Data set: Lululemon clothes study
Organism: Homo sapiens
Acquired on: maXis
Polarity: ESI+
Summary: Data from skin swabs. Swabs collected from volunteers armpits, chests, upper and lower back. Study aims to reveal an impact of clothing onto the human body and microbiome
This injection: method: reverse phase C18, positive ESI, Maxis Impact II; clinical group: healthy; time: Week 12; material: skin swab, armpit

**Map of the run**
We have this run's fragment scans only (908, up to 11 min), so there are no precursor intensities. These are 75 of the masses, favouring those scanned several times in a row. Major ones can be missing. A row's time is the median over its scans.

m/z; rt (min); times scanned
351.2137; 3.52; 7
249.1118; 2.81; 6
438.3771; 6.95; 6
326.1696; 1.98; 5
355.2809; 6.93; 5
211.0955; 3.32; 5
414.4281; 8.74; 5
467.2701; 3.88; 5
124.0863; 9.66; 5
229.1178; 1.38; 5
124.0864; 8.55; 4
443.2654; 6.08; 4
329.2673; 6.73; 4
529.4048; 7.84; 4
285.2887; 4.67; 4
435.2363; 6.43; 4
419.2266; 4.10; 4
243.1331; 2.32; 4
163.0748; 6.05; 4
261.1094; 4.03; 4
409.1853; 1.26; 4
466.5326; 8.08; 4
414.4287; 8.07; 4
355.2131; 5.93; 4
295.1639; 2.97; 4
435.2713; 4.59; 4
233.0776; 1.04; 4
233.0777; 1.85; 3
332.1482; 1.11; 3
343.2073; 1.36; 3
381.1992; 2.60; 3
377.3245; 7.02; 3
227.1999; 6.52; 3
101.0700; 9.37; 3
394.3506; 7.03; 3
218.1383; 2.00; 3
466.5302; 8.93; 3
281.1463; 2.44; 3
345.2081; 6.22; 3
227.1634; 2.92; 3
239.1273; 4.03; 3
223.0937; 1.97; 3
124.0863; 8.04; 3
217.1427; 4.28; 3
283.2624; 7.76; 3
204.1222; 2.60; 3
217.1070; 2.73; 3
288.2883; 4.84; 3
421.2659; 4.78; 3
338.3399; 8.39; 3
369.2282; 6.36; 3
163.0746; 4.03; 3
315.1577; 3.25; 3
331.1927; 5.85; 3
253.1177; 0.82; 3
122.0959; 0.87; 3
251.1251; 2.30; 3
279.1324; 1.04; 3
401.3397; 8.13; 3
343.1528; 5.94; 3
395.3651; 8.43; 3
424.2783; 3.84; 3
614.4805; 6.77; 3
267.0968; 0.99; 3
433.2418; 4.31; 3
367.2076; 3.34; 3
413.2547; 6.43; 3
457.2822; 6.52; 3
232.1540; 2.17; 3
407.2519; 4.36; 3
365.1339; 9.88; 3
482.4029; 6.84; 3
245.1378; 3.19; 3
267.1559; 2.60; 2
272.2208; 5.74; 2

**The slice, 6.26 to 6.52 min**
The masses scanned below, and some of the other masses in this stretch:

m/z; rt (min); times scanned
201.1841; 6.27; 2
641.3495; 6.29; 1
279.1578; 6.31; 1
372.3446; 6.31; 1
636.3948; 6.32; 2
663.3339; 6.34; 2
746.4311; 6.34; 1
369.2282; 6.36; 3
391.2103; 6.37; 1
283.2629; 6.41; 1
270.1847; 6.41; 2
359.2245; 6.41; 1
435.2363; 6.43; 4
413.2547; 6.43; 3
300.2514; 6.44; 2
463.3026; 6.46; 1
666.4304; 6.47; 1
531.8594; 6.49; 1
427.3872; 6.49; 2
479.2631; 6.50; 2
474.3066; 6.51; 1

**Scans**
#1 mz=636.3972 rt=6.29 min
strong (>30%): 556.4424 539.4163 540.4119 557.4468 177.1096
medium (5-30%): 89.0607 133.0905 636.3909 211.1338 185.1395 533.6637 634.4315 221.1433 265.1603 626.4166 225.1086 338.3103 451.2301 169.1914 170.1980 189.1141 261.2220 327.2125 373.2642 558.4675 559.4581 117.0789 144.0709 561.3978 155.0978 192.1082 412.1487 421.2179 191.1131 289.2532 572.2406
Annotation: Ion formula probably C28H62NO12S+. This scan alone may not settle the call.

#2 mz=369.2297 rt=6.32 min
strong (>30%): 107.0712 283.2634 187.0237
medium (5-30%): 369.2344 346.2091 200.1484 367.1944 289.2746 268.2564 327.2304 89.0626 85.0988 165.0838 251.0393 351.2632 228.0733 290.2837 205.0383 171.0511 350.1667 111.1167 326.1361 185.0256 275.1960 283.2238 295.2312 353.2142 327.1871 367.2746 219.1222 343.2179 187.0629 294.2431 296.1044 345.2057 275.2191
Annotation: Losses from the precursor: C2H2O3 to 295.2312, SO3 to 289.2746. Low-mass fragments fit 111.1167 C8H15+.

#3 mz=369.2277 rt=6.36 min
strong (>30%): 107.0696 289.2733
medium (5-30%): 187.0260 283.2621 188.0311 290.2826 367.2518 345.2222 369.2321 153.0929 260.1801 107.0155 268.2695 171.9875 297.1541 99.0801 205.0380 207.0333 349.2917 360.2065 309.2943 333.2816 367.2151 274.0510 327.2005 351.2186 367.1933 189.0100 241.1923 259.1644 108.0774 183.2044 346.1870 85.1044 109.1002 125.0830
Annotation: Losses from the precursor: SO3 to 289.2733. Low-mass fragments fit 107.0696 C4H11O3+.

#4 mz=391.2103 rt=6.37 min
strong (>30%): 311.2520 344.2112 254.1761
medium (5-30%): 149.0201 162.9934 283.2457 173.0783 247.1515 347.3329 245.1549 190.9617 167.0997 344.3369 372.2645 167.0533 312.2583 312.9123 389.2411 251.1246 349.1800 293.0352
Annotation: Losses from the precursor: SO3 to 311.2520, C6H10O4 to 245.1549.

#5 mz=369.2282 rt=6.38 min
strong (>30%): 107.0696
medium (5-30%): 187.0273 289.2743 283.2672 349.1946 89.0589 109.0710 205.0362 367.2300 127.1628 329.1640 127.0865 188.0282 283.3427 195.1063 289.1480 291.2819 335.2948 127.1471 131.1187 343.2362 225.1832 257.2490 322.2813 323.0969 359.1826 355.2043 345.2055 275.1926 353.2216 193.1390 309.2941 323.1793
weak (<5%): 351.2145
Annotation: Tentative formulas, best first: C21H29N4O2+, score 0.13. Losses from the precursor: SO3 to 289.2743. Low-mass fragments fit 127.1471 C9H19+, 107.0696 C4H11O3+, 89.0589 C4H9O2+.

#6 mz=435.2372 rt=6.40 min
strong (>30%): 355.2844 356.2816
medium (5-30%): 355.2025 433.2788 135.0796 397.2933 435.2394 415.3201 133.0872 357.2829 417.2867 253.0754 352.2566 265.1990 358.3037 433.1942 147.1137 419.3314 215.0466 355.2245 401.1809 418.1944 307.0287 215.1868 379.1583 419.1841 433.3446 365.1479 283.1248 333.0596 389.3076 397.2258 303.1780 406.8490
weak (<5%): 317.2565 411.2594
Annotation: Tentatively 2-[2-(2-tridecoxyethoxy)ethoxy]ethyl hydrogen sulfate, CCCCCCCCCCCCCOCCOCCOCCOS(=O)(=O)O or a related isomer (C19H40O7S, [M+Na]+). Likely class: Organic sulfuric acids and derivatives. Another ion of the same compound would help confirm this.
Assigned peaks: 133.0872 C6H13O3+ | 253.0754 C9H17O6S+ | 355.2245 C18H36NaO3S+ (loss of CH4O4) | 355.2844 C19H40NaO4+ (loss of SO3) | 397.2258 C18H37O7S+ (loss of CH3Na) | 435.2394 precursor

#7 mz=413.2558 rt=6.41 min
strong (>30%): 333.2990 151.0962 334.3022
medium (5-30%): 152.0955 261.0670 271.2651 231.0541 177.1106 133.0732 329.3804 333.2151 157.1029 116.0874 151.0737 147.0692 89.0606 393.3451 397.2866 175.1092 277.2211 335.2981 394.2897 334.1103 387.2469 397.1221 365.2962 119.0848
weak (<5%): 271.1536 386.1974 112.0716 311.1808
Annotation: Comes out with scan 6, and the two masses fit one molecule, C19H40O7S, as [M+Na]+ there and [M+H]+ here. Tentatively 2-[2-(2-tridecoxyethoxy)ethoxy]ethyl hydrogen sulfate, CCCCCCCCCCCCCOCCOCCOCCOS(=O)(=O)O or a related isomer (C19H40O7S, [M+H]+). Likely class: Organic sulfuric acids and derivatives. This scan alone may not settle the call.
Assigned peaks: 89.0606 C4H9O2+ | 119.0848 C9H11+ | 151.0737 C9H11O2+ | 151.0962 C6H15O4+ | 177.1106 C8H17O4+ | 231.0541 C6H15O7S+ | 271.2651 C17H35O2+ | 277.2211 C15H33O2S+ | 333.2990 C19H41O4+ (loss of SO3)

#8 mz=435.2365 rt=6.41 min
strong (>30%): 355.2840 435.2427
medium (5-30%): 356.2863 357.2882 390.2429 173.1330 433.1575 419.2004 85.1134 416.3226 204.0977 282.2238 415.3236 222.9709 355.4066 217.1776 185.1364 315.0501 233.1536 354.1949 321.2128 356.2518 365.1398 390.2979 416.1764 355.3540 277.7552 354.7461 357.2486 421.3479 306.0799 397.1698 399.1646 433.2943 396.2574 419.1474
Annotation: Tentatively 2-[2-(2-tridecoxyethoxy)ethoxy]ethyl hydrogen sulfate, CCCCCCCCCCCCCOCCOCCOCCOS(=O)(=O)O or a related isomer (C19H40O7S, [M+Na]+). Likely class: Organic sulfuric acids and derivatives. Another ion of the same compound would help confirm this.
Assigned peaks: 173.1330 C13H17+ | 185.1364 C11H21S+ | 217.1776 C12H25O3+ | 321.2128 C16H33O4S+ | 355.2840 C19H40NaO4+ (loss of SO3) | 435.2427 precursor

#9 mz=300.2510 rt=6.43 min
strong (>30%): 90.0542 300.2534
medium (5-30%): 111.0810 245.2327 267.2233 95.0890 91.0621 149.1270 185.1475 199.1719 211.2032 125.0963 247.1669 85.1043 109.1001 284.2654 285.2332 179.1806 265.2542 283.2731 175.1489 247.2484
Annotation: Tentatively Ala-C14:0, CCCCCCCCCCCCCC(=O)NC(C)C(=O)O or a related isomer (C17H33NO3, [M+H]+). Likely class: Carboxylic acids and derivatives.
Assigned peaks: 90.0542 C3H8NO2+ | 109.1001 C8H13+ | 111.0810 C7H11O+ | 125.0963 C8H13O+ | 179.1806 C13H23+ | 300.2534 precursor

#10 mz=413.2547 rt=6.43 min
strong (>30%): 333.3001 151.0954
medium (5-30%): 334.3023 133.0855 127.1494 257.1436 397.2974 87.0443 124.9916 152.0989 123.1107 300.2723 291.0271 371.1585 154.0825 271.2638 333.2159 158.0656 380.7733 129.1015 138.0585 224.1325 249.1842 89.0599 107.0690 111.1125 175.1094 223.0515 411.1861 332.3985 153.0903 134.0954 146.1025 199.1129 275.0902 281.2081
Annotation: Appears at about the same time as scan 6, and together they fit one molecule, C19H40O7S, as [M+Na]+ there and [M+H]+ here. That would make the ion C19H41O7S+.
Structure candidates for C19H40O7S [M+H]+, most likely first: 2-[2-(2-tridecoxyethoxy)ethoxy]ethyl hydrogen sulfate, CCCCCCCCCCCCCOCCOCCOCCOS(=O)(=O)O (47%) | none of these (53%)
Assigned peaks: 87.0443 C4H7O2+ | 89.0599 C4H9O2+ | 107.0690 C4H11O3+ | 124.9916 C2H5O4S+ | 127.1494 C9H19+ | 133.0855 C6H13O3+ | 151.0954 C6H15O4+ | 153.0903 C9H13O2+ | 249.1842 C16H25O2+ | 271.2638 C17H35O2+ | 281.2081 C17H29O3+ | 333.3001 C19H41O4+ (loss of SO3)

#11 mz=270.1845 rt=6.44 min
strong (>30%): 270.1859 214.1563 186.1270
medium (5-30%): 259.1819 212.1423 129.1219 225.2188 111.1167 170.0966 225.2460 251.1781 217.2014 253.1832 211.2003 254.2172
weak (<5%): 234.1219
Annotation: Ion formula probably C18H24NO+. This scan alone may not settle the call.

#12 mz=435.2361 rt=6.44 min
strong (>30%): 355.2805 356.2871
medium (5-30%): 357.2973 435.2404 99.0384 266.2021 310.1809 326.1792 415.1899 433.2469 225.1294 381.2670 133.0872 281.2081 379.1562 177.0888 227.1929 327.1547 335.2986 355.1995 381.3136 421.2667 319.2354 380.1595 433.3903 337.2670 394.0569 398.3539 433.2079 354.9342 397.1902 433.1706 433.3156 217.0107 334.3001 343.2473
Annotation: Tentatively 2-[2-(2-tridecoxyethoxy)ethoxy]ethyl hydrogen sulfate, CCCCCCCCCCCCCOCCOCCOCCOS(=O)(=O)O or a related isomer (C19H40O7S, [M+Na]+). This scan alone may not settle the call.
Assigned peaks: 133.0872 C6H13O3+ | 355.2805 C19H40NaO4+ (loss of SO3) | 435.2404 precursor

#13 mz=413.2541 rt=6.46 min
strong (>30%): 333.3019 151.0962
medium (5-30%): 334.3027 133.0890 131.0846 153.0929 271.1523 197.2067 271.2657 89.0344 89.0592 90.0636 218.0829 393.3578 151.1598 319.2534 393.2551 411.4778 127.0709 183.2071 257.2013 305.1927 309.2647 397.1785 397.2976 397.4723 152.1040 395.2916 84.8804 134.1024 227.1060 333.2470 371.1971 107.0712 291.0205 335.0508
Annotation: Appears at about the same time as scan 6, and the two masses fit one molecule, C19H40O7S, as [M+Na]+ there and [M+H]+ here. So this ion is probably C19H41O7S+.
Structure candidates for C19H40O7S [M+H]+, most likely first: 2-[2-(2-tridecoxyethoxy)ethoxy]ethyl hydrogen sulfate, CCCCCCCCCCCCCOCCOCCOCCOS(=O)(=O)O (47%) | none of these (53%)
Assigned peaks: 89.0592 C4H9O2+ | 107.0712 C4H11O3+ | 131.0846 C10H11+ | 151.0962 C6H15O4+ | 153.0929 C9H13O2+ | 271.2657 C17H35O2+ | 305.1927 C15H29O6+ | 333.2470 C18H37O3S+ (loss of CH4O4) | 333.3019 C19H41O4+ (loss of SO3)

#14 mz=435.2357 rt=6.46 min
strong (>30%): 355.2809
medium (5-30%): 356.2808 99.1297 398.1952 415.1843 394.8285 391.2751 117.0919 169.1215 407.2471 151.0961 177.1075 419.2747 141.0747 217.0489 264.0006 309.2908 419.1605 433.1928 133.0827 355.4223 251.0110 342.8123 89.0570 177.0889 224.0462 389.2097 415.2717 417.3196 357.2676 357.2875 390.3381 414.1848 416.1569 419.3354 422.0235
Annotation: Tentatively 2-[2-(2-tridecoxyethoxy)ethoxy]ethyl hydrogen sulfate, CCCCCCCCCCCCCOCCOCCOCCOS(=O)(=O)O or a related isomer (C19H40O7S, [M+Na]+). This scan alone may not settle the call.
Assigned peaks: 117.0919 C6H13O2+ | 141.0747 C8H13S+ | 151.0961 C6H15O4+ | 355.2809 C19H40NaO4+ (loss of SO3)

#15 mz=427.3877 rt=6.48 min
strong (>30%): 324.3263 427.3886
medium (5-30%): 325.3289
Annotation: Tentatively carboxymethyl-dimethyl-[3-(octadecanoylamino)propyl]azanium, CCCCCCCCCCCCCCCCCC(=O)NCCC[N+](C)(C)CC(=O)[O-] or a related isomer (C25H50N2O3, [M+H]+).
Assigned peaks: 324.3263 C21H42NO+ | 427.3886 precursor

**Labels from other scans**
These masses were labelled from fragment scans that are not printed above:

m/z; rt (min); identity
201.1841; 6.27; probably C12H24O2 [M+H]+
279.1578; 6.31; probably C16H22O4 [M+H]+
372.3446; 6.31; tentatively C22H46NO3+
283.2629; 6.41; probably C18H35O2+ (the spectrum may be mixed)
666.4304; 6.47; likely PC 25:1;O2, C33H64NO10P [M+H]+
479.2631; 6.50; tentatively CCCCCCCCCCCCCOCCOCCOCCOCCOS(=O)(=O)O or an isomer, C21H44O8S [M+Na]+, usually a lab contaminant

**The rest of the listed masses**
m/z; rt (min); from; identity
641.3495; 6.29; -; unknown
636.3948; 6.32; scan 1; tentatively C28H62NO12S+, in a PEG-type series, so probably a contaminant
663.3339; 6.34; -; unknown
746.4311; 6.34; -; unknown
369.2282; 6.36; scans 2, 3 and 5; unknown
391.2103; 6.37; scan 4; unknown
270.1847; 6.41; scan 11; tentatively C18H24NO+
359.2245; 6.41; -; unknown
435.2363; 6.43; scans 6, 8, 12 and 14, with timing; probably [M+Na]+ of the molecule that gives 413.2547 (C19H40O7S), usually a lab contaminant
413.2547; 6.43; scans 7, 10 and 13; tentatively 2-[2-(2-tridecoxyethoxy)ethoxy]ethyl hydrogen sulfate or an isomer, C19H40O7S [M+H]+, usually a lab contaminant
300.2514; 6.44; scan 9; tentatively Ala-C14:0 or an isomer, C17H33NO3 [M+H]+
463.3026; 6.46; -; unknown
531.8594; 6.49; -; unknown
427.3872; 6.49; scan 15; tentatively carboxymethyl-dimethyl-[3-(octadecanoylamino)propyl]azanium or an isomer, C25H50N2O3 [M+H]+, usually a lab contaminant
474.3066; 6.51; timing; probably [M+NH4]+ of the molecule that gives 479.2631 (tentatively CCCCCCCCCCCCCOCCOCCOCCOCCOS(=O)(=O)O or an isomer), usually a lab contaminant

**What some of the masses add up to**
- At 6.43 min, 2 masses probably come from one molecule, tentatively 2-[2-(2-tridecoxyethoxy)ethoxy]ethyl hydrogen sulfate or an isomer (C19H40O7S), usually a lab contaminant: 413.2547 [M+H]+ and 435.2363 [M+Na]+.
- At 6.50 min, 2 masses probably come from one molecule, tentatively CCCCCCCCCCCCCOCCOCCOCCOCCOS(=O)(=O)O or an isomer (C21H44O8S), usually a lab contaminant: 479.2631 [M+Na]+ and 474.3066 [M+NH4]+.